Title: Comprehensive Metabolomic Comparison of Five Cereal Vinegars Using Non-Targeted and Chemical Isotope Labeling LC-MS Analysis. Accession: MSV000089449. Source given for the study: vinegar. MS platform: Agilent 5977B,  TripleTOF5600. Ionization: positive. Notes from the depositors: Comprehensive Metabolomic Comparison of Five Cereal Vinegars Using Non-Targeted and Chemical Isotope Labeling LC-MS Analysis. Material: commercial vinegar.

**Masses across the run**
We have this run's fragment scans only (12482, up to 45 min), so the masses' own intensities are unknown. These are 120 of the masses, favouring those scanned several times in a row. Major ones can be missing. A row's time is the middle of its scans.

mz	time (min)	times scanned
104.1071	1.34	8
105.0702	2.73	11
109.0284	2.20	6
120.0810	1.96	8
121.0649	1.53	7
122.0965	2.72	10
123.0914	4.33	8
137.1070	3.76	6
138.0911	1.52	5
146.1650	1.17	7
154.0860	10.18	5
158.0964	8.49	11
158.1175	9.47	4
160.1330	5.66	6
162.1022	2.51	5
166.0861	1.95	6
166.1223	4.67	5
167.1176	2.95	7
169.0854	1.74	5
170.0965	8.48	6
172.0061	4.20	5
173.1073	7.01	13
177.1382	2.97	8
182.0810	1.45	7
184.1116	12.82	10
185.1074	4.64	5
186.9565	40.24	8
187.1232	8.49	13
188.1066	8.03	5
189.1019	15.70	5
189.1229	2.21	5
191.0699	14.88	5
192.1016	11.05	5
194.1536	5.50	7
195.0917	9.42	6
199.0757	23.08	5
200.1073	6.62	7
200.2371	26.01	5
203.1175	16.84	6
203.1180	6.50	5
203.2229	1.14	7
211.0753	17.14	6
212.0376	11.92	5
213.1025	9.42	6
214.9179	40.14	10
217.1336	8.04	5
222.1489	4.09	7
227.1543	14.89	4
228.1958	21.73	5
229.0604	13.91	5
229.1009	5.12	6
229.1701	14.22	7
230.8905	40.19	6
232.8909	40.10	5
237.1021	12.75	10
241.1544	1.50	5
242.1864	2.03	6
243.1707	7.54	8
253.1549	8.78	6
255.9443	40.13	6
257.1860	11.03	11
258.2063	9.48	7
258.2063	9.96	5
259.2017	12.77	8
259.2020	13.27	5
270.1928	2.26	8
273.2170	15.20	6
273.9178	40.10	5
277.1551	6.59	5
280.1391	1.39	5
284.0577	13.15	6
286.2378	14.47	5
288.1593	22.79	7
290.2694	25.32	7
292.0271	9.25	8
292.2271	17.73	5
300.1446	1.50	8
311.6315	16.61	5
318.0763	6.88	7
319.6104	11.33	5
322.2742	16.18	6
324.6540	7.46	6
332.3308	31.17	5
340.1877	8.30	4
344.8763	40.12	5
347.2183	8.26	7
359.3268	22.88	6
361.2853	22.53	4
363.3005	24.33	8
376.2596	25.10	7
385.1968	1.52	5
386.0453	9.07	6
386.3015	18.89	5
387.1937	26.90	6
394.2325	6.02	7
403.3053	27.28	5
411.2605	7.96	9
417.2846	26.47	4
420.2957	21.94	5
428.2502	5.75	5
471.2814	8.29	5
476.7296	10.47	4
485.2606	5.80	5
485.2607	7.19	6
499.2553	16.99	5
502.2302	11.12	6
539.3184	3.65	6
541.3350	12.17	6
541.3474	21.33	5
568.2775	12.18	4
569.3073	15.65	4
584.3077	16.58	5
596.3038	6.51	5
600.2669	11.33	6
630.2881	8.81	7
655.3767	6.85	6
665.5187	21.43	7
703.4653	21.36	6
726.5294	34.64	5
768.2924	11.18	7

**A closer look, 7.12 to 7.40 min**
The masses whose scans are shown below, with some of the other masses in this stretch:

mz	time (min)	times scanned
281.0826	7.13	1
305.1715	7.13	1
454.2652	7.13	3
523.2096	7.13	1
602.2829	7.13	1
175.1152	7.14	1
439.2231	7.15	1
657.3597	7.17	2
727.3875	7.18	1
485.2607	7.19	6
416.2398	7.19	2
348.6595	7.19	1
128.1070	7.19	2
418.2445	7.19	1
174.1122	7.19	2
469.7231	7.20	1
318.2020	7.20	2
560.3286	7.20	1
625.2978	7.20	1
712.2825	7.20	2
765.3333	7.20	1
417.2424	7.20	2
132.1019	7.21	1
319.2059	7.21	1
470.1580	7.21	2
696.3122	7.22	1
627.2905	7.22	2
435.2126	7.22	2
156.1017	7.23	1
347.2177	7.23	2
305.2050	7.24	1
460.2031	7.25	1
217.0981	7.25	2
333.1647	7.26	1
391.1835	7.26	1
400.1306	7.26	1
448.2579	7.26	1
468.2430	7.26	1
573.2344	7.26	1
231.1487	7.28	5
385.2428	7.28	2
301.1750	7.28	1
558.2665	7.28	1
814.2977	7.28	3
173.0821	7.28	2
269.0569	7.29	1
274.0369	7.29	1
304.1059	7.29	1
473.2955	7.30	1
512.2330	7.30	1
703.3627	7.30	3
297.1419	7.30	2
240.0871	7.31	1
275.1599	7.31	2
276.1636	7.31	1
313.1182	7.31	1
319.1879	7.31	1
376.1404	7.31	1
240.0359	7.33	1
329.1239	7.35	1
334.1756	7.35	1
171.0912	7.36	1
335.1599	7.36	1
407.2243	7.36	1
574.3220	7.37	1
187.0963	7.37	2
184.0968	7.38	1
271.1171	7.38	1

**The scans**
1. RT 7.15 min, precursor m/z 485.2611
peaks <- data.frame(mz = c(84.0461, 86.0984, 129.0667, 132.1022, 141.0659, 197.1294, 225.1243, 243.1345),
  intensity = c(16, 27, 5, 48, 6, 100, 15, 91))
Tentative composition C22H37N4O8+. Class: Carboxylic acids and derivatives.
Assigned peaks:
243.1345 C11H19N2O4+
225.1243 C11H17N2O3+
197.1294 C10H17N2O2+
141.0659 C6H9N2O2+
132.1022 C6H14NO2+
129.0667 C5H9N2O2+

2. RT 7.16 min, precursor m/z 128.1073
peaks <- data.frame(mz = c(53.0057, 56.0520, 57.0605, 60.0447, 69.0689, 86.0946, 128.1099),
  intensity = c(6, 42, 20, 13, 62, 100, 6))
Tentative composition C7H14NO+. May be an in-source fragment. Much of the strong signal is not assigned to this ion.

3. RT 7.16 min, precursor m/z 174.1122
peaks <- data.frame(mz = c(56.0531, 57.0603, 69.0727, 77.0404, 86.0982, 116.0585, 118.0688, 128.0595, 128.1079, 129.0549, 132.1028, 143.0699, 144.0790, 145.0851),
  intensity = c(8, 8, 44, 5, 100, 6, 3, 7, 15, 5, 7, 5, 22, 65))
Tentative composition C8H16NO3+. This ion alone may not settle the call. Much of the strong signal is not assigned to this ion.

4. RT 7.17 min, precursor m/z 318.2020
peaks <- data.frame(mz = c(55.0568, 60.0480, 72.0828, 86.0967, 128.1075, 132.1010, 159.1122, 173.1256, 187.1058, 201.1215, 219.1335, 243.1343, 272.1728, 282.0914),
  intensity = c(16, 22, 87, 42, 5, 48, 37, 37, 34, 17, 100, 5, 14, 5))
Tentative composition C14H28N3O5+. This spectrum alone may not be enough to confirm it.

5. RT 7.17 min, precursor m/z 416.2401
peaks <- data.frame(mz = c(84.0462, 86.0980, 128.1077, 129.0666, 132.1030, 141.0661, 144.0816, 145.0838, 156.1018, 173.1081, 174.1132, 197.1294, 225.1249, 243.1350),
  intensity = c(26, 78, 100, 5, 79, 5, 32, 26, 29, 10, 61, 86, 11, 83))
C19H34N3O7+; most likely C19H33N3O7 as [M+H]+. No structure assigned.
Assigned peaks:
243.1350 C11H19N2O4+
225.1249 C11H17N2O3+
197.1294 C10H17N2O2+
174.1132 C8H16NO3+
173.1081 C11H13N2+
156.1018 C8H14NO2+
144.0816 C10H10N+
141.0661 C6H9N2O2+
132.1030 C6H14NO2+
129.0666 C5H9N2O2+
128.1077 C7H14NO+

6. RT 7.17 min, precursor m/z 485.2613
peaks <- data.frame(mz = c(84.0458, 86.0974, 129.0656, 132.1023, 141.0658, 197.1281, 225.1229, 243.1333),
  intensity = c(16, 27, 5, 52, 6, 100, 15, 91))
Tentative composition C22H37N4O8+. Class: Carboxylic acids and derivatives.
Assigned peaks:
243.1333 C11H19N2O4+
225.1229 C11H17N2O3+
197.1281 C10H17N2O2+
141.0658 C6H9N2O2+
132.1023 C6H14NO2+
129.0656 C5H9N2O2+
86.0974 C5H12N+
84.0458 C4H6NO+

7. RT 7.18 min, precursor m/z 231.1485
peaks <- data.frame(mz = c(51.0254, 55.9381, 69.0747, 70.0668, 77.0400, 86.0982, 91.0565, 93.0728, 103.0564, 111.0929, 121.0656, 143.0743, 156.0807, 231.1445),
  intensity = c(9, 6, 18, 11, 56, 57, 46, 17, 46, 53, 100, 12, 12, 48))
Tentative composition C14H19N2O+. This spectrum alone may not be enough to confirm it.

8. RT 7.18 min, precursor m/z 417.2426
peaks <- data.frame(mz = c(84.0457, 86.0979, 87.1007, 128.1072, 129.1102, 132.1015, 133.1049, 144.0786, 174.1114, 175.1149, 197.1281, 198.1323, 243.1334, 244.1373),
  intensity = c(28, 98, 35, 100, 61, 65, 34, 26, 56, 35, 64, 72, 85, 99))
Tentative composition C19H34N3O7+. What was isolated is the M+1 isotope of that ion.

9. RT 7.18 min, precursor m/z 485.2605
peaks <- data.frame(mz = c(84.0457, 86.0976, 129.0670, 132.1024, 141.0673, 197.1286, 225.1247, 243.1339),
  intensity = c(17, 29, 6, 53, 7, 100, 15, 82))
Tentative composition C22H37N4O8+. Class: Carboxylic acids and derivatives.
Assigned peaks:
243.1339 C11H19N2O4+
225.1247 C11H17N2O3+
197.1286 C10H17N2O2+
141.0673 C6H9N2O2+
132.1024 C6H14NO2+
129.0670 C5H9N2O2+
86.0976 C5H12N+
84.0457 C4H6NO+

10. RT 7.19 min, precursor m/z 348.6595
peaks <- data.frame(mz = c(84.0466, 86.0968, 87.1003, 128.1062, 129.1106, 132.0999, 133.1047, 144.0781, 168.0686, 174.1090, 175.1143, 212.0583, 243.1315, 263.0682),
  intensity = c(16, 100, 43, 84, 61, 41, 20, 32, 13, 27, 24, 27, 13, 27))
Small ions: 86.0968 C5H12N+.

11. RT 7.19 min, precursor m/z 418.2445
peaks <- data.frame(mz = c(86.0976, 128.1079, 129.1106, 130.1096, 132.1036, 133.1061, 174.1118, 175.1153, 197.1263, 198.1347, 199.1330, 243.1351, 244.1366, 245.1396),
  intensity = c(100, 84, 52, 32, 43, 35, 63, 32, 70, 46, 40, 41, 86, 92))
Small ions: 128.1079 C7H14NO+, 86.0976 C5H12N+.

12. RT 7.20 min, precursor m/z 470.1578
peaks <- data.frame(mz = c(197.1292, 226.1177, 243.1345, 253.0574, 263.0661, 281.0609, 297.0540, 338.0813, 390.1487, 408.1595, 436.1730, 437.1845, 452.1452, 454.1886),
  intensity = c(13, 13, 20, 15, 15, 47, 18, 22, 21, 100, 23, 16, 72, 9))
Mass differences fit H2S to 436.1730. Tentative formulas, best first: C20H25FN3O9+ 0.16.

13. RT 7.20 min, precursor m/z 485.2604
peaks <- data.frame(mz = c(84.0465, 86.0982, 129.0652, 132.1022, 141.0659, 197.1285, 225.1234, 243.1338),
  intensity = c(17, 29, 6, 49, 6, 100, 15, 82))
Tentative composition C22H37N4O8+. Class: Carboxylic acids and derivatives.
Assigned peaks:
243.1338 C11H19N2O4+
225.1234 C11H17N2O3+
197.1285 C10H17N2O2+
141.0659 C6H9N2O2+
132.1022 C6H14NO2+
129.0652 C5H9N2O2+

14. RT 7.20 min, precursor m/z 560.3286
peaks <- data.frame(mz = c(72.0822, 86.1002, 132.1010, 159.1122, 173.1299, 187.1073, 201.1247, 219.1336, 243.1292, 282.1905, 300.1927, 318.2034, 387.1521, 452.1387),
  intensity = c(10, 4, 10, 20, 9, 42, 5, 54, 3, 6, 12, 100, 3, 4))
C25H46N5O9+; most likely C25H45N5O9 as [M+H]+. No structure assigned. Class: Carboxylic acids and derivatives.
Assigned peaks:
318.2034 C14H28N3O5+
300.1927 C14H26N3O4+
219.1336 C9H19N2O4+
201.1247 C9H17N2O3+
187.1073 C8H15N2O3+
173.1299 C8H17N2O2+

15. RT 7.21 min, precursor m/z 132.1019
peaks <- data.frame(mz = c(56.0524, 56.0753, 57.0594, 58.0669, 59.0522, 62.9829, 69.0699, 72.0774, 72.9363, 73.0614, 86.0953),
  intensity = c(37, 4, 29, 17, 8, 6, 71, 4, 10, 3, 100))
Ion formula C6H14NO2+; adduct and structure open. This scan alone may not settle the call.

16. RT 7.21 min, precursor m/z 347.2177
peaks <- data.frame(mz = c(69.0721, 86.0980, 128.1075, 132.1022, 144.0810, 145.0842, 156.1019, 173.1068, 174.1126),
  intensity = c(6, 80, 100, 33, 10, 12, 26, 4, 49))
Ion formula C16H31N2O6+; adduct and structure open. Class: Carboxylic acids and derivatives.
Assigned peaks:
174.1126 C8H16NO3+
156.1019 C8H14NO2+
144.0810 C10H10N+
132.1022 C6H14NO2+
128.1075 C7H14NO+

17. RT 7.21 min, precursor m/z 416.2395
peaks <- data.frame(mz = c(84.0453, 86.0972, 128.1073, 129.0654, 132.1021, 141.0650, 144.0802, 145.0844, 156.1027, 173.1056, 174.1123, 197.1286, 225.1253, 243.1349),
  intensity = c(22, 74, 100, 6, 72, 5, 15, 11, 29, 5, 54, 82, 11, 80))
C19H34N3O7+; most likely C19H33N3O7 as [M+H]+. No structure assigned.
Assigned peaks:
243.1349 C11H19N2O4+
225.1253 C11H17N2O3+
197.1286 C10H17N2O2+
174.1123 C8H16NO3+
156.1027 C8H14NO2+
144.0802 C10H10N+
132.1021 C6H14NO2+
129.0654 C5H9N2O2+
128.1073 C7H14NO+
86.0972 C5H12N+
84.0453 C4H6NO+

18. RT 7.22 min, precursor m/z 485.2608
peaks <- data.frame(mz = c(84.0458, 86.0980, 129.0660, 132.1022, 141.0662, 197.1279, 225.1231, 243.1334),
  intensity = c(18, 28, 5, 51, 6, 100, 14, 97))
Tentative composition C22H37N4O8+. Class: Carboxylic acids and derivatives.
Assigned peaks:
243.1334 C11H19N2O4+
225.1231 C11H17N2O3+
197.1279 C10H17N2O2+
141.0662 C6H9N2O2+
132.1022 C6H14NO2+
129.0660 C5H9N2O2+

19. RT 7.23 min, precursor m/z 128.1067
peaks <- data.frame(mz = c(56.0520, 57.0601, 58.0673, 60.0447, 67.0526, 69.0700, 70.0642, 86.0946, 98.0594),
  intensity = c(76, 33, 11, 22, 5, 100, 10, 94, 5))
Ion formula C7H14NO+; adduct and structure open. Much of the strong signal is not assigned to this ion.

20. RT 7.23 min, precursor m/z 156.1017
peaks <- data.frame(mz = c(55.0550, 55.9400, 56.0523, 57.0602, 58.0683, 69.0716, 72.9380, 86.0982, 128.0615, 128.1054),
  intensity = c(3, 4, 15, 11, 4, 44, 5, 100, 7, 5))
Ion formula C8H14NO2+; adduct and structure open. This ion alone may not settle the call. Much of the strong signal is not assigned to this ion.

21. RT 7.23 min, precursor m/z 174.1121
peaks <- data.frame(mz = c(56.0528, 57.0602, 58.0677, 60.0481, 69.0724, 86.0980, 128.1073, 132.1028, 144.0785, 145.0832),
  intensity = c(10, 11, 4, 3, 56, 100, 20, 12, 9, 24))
Ion formula C8H16NO3+; adduct and structure open. This ion alone may not settle the call. Much of the strong signal is not assigned to this ion.

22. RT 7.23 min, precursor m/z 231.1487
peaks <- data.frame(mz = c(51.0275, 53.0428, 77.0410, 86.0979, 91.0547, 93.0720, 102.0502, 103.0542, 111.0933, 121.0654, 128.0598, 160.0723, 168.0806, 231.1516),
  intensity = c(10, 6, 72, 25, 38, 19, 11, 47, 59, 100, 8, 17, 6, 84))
Tentative composition C14H19N2O+. This spectrum alone may not be enough to confirm it.

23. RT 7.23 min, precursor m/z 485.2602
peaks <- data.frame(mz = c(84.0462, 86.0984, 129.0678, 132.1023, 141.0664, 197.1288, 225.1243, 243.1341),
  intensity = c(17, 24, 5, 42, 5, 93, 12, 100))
Tentative composition C22H37N4O8+. Class: Carboxylic acids and derivatives.
Assigned peaks:
243.1341 C11H19N2O4+
225.1243 C11H17N2O3+
197.1288 C10H17N2O2+
141.0664 C6H9N2O2+
132.1023 C6H14NO2+

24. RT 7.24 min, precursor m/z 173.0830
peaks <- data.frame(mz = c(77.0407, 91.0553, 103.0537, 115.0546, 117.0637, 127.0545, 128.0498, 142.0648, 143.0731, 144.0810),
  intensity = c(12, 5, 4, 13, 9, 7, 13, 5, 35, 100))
Mass differences fit CH2O to 143.0731. Small ions: 144.0810 C10H10N+, 128.0498 C9H6N+, 127.0545 C10H7+, 115.0546 C9H7+.

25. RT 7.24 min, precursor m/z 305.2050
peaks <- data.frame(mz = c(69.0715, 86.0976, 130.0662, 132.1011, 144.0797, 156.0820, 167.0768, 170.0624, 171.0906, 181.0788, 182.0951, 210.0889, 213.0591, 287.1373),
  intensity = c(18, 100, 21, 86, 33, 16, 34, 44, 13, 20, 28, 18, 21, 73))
Small ions: 130.0662 C9H8N+, 86.0976 C5H12N+.

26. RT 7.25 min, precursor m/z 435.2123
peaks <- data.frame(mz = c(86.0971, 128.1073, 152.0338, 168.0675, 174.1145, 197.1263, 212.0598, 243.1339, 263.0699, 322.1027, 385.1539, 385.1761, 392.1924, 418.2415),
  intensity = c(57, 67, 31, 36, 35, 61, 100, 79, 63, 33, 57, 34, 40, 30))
Small ions: 86.0971 C5H12N+.

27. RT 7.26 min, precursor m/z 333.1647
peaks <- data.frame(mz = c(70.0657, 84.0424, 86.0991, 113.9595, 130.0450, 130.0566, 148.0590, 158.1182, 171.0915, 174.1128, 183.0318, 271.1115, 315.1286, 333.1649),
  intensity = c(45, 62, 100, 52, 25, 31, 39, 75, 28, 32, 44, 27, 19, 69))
Tentative composition C14H25N2O7+.

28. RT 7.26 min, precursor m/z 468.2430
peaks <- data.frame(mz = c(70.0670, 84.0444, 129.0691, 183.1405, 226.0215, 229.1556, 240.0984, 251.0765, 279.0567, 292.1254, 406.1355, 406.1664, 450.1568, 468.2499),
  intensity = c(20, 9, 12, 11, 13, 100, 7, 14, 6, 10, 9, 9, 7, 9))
Tentative composition C21H34N5O7+.
Assigned peaks:
468.2499 C21H34N5O7+ precursor
292.1254 C9H18N5O6+
251.0765 C10H11N4O4+
240.0984 C10H14N3O4+
229.1556 C11H21N2O3+
226.0215 C6H4N5O5+
84.0444 C4H6NO+

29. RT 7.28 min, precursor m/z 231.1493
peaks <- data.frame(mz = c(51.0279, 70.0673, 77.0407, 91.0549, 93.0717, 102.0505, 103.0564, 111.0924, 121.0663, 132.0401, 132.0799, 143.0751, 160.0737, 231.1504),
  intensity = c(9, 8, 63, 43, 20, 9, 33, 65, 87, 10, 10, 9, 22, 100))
Tentative composition C14H19N2O+. This spectrum alone may not be enough to confirm it.
Assigned peaks:
231.1504 C14H19N2O+ precursor
121.0663 C8H9O+
111.0924 C6H11N2+
91.0549 C7H7+

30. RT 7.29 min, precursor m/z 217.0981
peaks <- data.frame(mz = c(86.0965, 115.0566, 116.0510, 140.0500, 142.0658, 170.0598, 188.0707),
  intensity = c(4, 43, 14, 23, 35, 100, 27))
C12H13N2O2+; most likely C12H12N2O2 as [M+H]+. No structure assigned.
Assigned peaks:
188.0707 C11H10NO2+ (loss of CH3N)
170.0598 C11H8NO+ (loss of CH5NO)
142.0658 C10H8N+ (loss of C2H5NO2)
140.0500 C10H6N+ (loss of C2H7NO2)
Structure candidates for C12H12N2O2 [M+H]+, most likely first:
0.10 2,3,4,5-tetrahydro-1H-pyrido[4,3-b]indole-6-carboxylic acid, O=C(O)c1cccc2c3c([nH]c12)CCNC3
0.90 something else

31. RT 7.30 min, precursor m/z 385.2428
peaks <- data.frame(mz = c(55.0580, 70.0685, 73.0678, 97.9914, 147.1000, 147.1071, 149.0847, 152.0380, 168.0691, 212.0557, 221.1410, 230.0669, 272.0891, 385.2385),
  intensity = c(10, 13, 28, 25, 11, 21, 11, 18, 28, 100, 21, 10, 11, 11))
Tentative composition C18H33N4O5+. This spectrum alone may not be enough to confirm it.
Assigned peaks:
212.0557 C9H10NO5+
168.0691 C11H8N2+•
149.0847 C9H11NO+•

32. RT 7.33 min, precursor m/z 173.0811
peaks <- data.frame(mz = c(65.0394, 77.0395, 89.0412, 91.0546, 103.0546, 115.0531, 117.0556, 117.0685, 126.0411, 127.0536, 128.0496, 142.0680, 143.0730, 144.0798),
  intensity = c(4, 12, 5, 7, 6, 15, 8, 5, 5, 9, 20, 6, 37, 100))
Small ions: 128.0496 C9H6N+, 117.0556 C5H9O3+.

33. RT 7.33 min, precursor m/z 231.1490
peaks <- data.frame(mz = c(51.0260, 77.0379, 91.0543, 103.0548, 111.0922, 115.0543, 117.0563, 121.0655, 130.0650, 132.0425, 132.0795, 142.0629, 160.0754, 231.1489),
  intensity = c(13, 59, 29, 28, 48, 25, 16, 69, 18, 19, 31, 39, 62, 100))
Tentative composition C14H19N2O+. This spectrum alone may not be enough to confirm it.
Assigned peaks:
231.1489 C14H19N2O+ precursor
160.0754 C10H10NO+ (loss of C4H9N)
130.0650 C9H8N+
121.0655 C8H9O+
115.0543 C9H7+
111.0922 C6H11N2+
103.0548 C8H7+
91.0543 C7H7+
77.0379 C6H5+

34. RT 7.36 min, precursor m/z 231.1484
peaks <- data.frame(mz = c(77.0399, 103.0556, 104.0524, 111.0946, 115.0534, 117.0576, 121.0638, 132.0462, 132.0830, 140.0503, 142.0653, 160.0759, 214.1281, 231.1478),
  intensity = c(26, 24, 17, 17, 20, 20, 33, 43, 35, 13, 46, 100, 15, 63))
Small ions: 142.0653 C10H8N+, 77.0399 C6H5+.

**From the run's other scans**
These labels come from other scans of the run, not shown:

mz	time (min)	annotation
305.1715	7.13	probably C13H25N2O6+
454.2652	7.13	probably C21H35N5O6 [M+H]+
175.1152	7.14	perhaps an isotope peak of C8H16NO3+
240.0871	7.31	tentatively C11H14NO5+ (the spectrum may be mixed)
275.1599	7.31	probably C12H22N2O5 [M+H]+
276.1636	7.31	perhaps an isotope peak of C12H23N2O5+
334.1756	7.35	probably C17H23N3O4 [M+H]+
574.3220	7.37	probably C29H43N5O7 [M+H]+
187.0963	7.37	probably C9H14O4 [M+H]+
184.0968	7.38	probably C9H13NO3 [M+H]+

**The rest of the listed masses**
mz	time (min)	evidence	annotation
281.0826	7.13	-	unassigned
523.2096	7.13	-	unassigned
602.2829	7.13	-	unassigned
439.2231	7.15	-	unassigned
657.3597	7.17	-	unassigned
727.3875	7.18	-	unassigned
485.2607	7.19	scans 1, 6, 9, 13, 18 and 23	tentatively C22H37N4O8+
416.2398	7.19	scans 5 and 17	probably C19H33N3O7 [M+H]+
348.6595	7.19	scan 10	unassigned
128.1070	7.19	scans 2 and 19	tentatively C7H14NO+ (the spectrum may be mixed)
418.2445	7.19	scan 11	unassigned
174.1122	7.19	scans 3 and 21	tentatively C8H16NO3+ (the spectrum may be mixed)
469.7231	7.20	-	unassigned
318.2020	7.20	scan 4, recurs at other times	tentatively C14H28N3O5+ (perhaps background, or a peak's tail)
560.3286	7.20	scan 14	probably C25H45N5O9 [M+H]+
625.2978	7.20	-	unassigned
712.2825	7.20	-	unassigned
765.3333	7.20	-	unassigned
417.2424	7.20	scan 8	perhaps an isotope peak of C19H34N3O7+
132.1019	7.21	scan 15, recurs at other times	probably C6H14NO2+ (perhaps background, or a peak's tail)
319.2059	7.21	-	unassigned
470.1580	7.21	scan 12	unassigned
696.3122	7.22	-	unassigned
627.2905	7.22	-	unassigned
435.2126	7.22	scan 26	unassigned
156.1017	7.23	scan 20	probably C8H14NO2+ (the spectrum may be mixed)
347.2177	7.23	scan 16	C16H31N2O6+
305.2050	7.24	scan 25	unassigned
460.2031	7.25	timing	probably [M+2Na-H]+ of the molecule that gives 416.2398 (C19H33N3O7)
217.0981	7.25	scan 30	probably C12H12N2O2 [M+H]+
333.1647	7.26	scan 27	tentatively C14H25N2O7+
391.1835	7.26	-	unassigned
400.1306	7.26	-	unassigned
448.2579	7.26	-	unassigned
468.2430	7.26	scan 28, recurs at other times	tentatively C21H34N5O7+ (perhaps background, or a peak's tail)
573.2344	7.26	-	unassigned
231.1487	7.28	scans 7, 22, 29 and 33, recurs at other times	tentatively C14H19N2O+ (perhaps background, or a peak's tail)
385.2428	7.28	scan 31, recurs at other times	tentatively C18H33N4O5+ (perhaps background, or a peak's tail)
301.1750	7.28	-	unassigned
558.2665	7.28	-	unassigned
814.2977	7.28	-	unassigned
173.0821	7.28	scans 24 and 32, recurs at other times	unassigned (perhaps background, or a peak's tail)
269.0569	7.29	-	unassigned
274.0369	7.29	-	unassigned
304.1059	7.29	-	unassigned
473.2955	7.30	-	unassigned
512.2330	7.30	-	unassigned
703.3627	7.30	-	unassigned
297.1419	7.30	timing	probably [M+Na]+ of the molecule that gives 275.1599 (C12H22N2O5)
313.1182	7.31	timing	probably [M+K]+ of the molecule that gives 275.1599 (C12H22N2O5)
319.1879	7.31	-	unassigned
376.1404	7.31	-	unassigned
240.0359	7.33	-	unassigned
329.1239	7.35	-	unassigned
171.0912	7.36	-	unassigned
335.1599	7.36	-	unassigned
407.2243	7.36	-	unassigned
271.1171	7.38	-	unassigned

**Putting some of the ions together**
- At 7.19 min, 2 masses probably come from one molecule, C19H33N3O7: 416.2398 [M+H]+ and 460.2031 [M+2Na-H]+.
- At 7.31 min, 3 masses probably come from one molecule, C12H22N2O5: 275.1599 [M+H]+, 297.1419 [M+Na]+ and 313.1182 [M+K]+.